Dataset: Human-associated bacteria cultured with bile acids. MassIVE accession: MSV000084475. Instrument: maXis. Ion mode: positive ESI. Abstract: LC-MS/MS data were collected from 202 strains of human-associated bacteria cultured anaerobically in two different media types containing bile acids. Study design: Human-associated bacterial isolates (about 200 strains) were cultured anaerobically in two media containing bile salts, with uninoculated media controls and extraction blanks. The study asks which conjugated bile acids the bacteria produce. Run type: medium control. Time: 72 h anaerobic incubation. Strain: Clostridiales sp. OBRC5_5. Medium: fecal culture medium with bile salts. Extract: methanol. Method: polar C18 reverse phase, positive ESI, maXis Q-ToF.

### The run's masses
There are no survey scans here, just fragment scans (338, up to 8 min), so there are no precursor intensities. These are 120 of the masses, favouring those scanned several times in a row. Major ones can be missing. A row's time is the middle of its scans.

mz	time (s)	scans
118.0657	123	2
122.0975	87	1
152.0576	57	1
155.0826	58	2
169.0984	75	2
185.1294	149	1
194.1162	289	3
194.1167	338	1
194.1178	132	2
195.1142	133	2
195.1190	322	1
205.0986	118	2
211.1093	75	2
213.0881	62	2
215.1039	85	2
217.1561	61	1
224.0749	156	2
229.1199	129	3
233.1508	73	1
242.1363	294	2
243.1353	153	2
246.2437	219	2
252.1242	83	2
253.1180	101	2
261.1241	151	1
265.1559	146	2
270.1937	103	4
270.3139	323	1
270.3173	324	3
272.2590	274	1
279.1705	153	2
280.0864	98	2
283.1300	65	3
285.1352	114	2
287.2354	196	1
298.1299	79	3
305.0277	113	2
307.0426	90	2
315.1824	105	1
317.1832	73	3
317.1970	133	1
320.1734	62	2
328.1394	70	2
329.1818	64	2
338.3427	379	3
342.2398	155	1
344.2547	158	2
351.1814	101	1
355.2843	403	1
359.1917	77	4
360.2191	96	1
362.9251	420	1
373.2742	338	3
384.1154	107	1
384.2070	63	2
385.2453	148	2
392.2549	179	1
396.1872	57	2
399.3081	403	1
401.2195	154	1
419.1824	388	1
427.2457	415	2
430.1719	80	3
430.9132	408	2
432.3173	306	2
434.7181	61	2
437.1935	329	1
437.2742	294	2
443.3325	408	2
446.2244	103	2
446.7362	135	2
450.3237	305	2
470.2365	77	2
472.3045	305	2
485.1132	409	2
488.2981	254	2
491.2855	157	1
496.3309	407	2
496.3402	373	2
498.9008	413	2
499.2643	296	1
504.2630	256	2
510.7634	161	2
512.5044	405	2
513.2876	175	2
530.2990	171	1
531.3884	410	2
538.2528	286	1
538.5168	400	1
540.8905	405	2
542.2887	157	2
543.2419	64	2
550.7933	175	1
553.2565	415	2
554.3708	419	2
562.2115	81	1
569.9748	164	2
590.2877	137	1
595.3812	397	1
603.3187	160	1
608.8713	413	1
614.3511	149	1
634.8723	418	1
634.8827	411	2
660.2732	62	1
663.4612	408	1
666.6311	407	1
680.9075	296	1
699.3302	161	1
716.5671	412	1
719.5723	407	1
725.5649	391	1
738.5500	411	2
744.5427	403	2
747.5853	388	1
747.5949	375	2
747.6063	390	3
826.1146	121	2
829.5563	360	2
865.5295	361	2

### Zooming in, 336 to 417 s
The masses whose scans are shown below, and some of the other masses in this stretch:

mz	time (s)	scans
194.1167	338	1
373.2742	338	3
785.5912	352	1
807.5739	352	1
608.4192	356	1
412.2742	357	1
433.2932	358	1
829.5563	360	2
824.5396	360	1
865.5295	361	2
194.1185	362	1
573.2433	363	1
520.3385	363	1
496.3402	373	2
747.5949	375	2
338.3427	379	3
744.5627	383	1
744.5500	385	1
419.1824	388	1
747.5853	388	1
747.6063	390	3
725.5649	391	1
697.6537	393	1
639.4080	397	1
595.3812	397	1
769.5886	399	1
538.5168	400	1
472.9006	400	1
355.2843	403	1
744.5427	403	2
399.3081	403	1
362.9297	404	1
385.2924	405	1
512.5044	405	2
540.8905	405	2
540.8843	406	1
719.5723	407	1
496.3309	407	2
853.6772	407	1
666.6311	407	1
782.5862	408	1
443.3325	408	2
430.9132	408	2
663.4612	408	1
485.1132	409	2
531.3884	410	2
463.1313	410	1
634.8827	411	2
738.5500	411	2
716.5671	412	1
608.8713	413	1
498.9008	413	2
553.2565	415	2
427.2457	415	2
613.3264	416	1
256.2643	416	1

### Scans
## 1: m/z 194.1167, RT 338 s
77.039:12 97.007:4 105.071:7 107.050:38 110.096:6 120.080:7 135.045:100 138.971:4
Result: The ion is C11H16NO2+.

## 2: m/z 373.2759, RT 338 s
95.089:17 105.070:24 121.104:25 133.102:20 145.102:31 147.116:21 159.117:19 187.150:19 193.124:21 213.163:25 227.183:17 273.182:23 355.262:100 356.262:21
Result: Best ion formula, uncertain: C24H37O3+. Confidence 0.77. Likely class: Steroids and steroid derivatives.
Peak formulas, by exact mass:
- 105.070: C8H9+
- 133.102: C10H13+
- 147.116: C11H15+
- 159.117: C12H15+
- 213.163: C16H21+
- 355.262: C24H35O2+ (H2O lost)

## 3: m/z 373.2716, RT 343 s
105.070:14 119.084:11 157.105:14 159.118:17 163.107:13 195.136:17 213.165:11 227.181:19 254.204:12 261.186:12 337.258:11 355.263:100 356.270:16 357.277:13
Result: The ion is C24H37O3+. A better scan would help confirm this. Confidence 0.95.
Peak formulas, by exact mass:
- 105.070: C8H9+
- 213.165: C16H21+
- 254.204: C19H26+•
- 261.186: C17H25O2+
- 355.263: C24H35O2+ (H2O lost)
- 356.270: C24H36O2+•

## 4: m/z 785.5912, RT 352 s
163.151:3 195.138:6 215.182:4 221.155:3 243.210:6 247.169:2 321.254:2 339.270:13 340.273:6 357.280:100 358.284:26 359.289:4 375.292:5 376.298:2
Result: The ion is C48H81O8+. Confidence 1.00. Likely class: Steroids and steroid derivatives.
Peak formulas, by exact mass:
- 195.138: C12H19O2+
- 243.210: C18H27+
- 339.270: C24H35O+
- 357.280: C24H37O2+
- 375.292: C24H39O3+

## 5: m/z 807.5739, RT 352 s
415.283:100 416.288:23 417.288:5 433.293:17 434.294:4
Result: The ion is C48H80NaO8+. Confidence 0.97. Likely class: Steroids and steroid derivatives.

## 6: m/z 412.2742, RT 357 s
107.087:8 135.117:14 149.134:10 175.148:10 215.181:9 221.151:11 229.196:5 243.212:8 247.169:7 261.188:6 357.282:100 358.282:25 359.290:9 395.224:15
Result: Small ions: 135.117 C10H15+.

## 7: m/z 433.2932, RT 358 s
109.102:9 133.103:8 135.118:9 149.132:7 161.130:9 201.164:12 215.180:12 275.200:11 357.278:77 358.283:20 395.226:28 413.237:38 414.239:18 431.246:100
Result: The ion is C24H42NaO5+. Another ion of the same compound would help confirm this. Some main peaks are unassigned, so the spectrum may be mixed.

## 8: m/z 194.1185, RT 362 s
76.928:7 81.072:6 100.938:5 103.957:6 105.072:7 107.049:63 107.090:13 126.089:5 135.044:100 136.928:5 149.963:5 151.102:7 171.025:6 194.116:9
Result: Best ion formula, uncertain: C11H16NO2+. Confidence 0.85.
Peak formulas, by exact mass:
- 107.049: C7H7O+ (C4H9NO lost)
- 135.044: C8H7O2+ (C3H9N lost)
- 194.116: C11H16NO2+ precursor

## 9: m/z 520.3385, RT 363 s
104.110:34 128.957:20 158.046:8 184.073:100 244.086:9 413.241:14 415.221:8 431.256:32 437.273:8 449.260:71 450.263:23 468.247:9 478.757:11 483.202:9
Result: Likely formula C26H50NO7P ([M+H]+, ion C26H51NO7P+).

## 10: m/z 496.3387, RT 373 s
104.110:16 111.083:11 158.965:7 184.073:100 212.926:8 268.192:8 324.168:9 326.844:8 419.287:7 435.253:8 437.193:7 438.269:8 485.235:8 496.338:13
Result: The ion is C24H51NO7P+. Confidence 0.97.
Peak formulas, by exact mass:
- 184.073: C5H15NO4P+
- 496.338: C24H51NO7P+ precursor

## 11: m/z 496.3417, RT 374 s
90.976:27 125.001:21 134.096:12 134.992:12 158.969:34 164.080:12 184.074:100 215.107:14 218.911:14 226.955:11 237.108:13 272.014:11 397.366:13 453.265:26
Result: Best ion formula, uncertain: C24H51NO7P+. Confidence 0.57.
Peak formulas, by exact mass:
- 125.001: C2H6O4P+
- 134.096: C9H12N+
- 158.969: CH4O7P+
- 184.074: C5H15NO4P+
- 215.107: C14H15O2+

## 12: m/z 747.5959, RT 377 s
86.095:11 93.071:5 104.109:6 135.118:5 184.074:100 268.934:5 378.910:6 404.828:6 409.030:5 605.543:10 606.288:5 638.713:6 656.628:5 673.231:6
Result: Best ion formula, uncertain: C41H84N2O7P+. A better scan would help confirm this. Confidence 0.73.
Peak formulas, by exact mass:
- 184.074: C5H15NO4P+

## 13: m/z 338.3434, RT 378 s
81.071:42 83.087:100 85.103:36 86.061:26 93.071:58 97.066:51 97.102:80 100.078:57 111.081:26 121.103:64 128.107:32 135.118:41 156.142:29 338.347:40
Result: The ion is C22H44NO+. A better scan would help confirm this.

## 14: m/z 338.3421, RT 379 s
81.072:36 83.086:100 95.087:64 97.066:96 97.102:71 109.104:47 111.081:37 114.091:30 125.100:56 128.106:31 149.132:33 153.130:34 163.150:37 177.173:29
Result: The ion is C22H44NO+. A better scan would help confirm this.

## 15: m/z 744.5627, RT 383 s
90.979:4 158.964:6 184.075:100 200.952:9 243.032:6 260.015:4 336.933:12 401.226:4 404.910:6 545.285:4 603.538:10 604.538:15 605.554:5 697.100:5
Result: Best ion formula, uncertain: C40H79N3O7P+. A better scan would help confirm this. Confidence 0.60.
Peak formulas, by exact mass:
- 184.075: C12H10NO+

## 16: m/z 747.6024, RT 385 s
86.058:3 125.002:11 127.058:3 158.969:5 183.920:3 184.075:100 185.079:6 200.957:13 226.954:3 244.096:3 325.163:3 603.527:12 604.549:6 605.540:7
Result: Likely formula C41H83N2O7P ([M+H]+, ion C41H84N2O7P+). Confidence 0.79. Likely class: Glycerophospholipids.
Peak formulas, by exact mass:
- 158.969: CH4O7P+
- 184.075: C12H10NO+

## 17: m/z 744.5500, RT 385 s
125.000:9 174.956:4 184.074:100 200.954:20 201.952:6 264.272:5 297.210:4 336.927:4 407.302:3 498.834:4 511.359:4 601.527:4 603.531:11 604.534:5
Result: Best ion formula, uncertain: C41H79NO8P+. Confidence 0.58.
Peak formulas, by exact mass:
- 125.000: C2H6O4P+
- 184.074: C5H15NO4P+
- 603.531: C39H71O4+

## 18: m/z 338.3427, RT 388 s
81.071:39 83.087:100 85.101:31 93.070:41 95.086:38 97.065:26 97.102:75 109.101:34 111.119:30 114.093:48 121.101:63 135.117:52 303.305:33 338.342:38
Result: The ion is C22H44NO+. A better scan would help confirm this.

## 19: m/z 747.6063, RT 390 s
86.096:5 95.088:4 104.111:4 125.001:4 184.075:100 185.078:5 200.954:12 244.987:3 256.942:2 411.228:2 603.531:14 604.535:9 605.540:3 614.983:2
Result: Best ion formula, uncertain: C41H84N2O7P+. A better scan would help confirm this. Confidence 0.67.
Peak formulas, by exact mass:
- 86.096: C5H12N+
- 125.001: C2H6O4P+
- 184.075: C12H10NO+

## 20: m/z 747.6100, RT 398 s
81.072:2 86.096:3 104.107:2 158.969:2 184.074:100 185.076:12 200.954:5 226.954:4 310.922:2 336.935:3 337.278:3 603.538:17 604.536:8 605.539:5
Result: Formula candidates: C41H83N2O9+ 0.19.

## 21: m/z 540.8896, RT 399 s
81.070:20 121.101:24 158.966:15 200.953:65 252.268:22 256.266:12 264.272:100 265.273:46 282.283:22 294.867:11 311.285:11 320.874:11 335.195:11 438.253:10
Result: Reads as inorganic or metal-containing ion. A better scan would help confirm this. Confidence 0.73.

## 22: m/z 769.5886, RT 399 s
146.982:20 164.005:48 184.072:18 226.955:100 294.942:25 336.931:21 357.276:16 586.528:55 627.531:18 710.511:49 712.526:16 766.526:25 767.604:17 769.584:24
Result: Best ion formula, uncertain: C48H79O7+. What was isolated is the M+2 isotope of that ion.

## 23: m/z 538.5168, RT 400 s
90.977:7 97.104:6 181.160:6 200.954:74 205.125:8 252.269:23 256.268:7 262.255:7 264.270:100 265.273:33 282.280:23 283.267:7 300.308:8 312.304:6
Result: Fragments are those of a ceramide. Mass fits Cer 18:1;O2/16:0, C34H67NO3, as [M+H]+.
Peak formulas, by exact mass:
- 252.269: C17H34N+
- 264.270: C18H34N+
- 282.280: C18H36NO+

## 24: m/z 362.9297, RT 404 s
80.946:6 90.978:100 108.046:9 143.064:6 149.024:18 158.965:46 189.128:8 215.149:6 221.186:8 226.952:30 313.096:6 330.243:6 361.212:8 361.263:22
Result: Reads as salt cluster ion. Confidence 0.97.

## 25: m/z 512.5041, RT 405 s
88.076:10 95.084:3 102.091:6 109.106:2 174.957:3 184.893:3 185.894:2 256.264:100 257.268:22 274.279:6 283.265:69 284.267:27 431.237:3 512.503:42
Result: The ion is C32H66NO3+. A better scan would help confirm this. Confidence 0.94.
Peak formulas, by exact mass:
- 88.076: C4H10NO+
- 102.091: C5H12NO+
- 256.264: C16H34NO+
- 283.265: C18H35O2+
- 512.503: C32H66NO3+ precursor

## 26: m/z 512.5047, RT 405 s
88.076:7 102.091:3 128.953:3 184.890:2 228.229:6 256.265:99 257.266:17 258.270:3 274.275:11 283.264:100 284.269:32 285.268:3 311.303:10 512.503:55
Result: The ion is C32H66NO3+. A better scan would help confirm this. Confidence 0.94.
Peak formulas, by exact mass:
- 88.076: C4H10NO+
- 256.265: C16H34NO+
- 274.275: C16H36NO2+
- 283.264: C18H35O2+
- 512.503: C32H66NO3+ precursor

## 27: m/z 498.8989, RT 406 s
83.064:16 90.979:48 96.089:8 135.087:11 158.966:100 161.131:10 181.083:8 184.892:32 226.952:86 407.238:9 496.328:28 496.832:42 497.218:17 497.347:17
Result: Reads as salt cluster ion. Confidence 0.80.

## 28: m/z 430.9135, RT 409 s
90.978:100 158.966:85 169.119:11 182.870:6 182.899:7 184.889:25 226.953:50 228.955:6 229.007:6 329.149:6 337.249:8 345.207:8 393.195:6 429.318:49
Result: Reads as salt cluster ion. Confidence 0.84.

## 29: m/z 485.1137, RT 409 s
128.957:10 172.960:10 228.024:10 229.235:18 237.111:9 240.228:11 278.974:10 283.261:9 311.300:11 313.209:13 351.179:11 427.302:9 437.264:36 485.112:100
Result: Best ion formula, uncertain: C23H21F3N2NaO3S+. Another ion of the same compound would help confirm this.

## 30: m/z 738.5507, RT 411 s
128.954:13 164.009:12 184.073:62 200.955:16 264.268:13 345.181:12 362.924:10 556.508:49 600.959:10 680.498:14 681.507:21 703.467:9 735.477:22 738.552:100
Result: Best ion formula, uncertain: C41H77N3O6P+. A better scan would help confirm this.

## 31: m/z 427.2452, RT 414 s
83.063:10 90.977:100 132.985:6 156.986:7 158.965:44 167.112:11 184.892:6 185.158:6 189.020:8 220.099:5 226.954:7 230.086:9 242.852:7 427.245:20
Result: Best ion formula, uncertain: C24H36NaO5+. A better scan would help confirm this. Some main peaks are unassigned, so the spectrum may be mixed.

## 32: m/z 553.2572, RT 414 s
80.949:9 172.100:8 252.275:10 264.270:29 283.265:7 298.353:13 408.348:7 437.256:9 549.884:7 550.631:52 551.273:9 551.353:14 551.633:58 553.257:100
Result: Not annotated.

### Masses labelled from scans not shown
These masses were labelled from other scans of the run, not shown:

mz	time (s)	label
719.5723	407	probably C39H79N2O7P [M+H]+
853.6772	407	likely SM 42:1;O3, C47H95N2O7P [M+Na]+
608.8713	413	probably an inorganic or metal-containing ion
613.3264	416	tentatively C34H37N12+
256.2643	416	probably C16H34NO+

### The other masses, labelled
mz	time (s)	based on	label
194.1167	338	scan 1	probably C11H16NO2+
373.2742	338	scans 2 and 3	tentatively C24H37O3+
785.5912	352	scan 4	C48H81O8+
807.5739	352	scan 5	C48H80NaO8+
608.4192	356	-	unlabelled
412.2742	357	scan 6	unlabelled
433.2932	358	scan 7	probably C24H42NaO5+ (the spectrum may be mixed)
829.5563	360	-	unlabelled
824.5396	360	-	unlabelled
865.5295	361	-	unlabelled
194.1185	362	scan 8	tentatively C11H16NO2+
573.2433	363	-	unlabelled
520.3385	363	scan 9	probably C26H50NO7P [M+H]+
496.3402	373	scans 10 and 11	C24H51NO7P+
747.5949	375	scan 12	tentatively C41H84N2O7P+
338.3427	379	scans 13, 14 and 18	probably C22H44NO+
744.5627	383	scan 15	tentatively C40H79N3O7P+
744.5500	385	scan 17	tentatively C41H79NO8P+
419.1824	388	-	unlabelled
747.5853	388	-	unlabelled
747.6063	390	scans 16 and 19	probably C41H83N2O7P [M+H]+
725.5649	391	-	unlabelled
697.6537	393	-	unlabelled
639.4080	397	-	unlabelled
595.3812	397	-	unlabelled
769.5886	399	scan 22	perhaps an isotope peak of C48H79O7+
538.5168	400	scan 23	Cer 18:1;O2/16:0, C34H67NO3 [M+H]+
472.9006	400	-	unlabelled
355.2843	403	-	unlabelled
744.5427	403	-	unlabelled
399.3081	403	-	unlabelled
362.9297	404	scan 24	probably a salt cluster ion
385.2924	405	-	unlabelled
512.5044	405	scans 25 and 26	probably C32H66NO3+
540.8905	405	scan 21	probably an inorganic or metal-containing ion
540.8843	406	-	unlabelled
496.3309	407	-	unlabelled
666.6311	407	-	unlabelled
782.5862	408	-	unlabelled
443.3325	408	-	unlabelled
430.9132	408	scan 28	probably a salt cluster ion
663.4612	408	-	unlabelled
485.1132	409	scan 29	tentatively C23H21F3N2NaO3S+
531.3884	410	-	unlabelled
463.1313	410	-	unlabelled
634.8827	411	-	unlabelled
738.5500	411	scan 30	tentatively C41H77N3O6P+
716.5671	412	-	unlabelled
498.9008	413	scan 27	probably a salt cluster ion
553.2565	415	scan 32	unlabelled
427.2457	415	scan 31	tentatively C24H36NaO5+ (the spectrum may be mixed)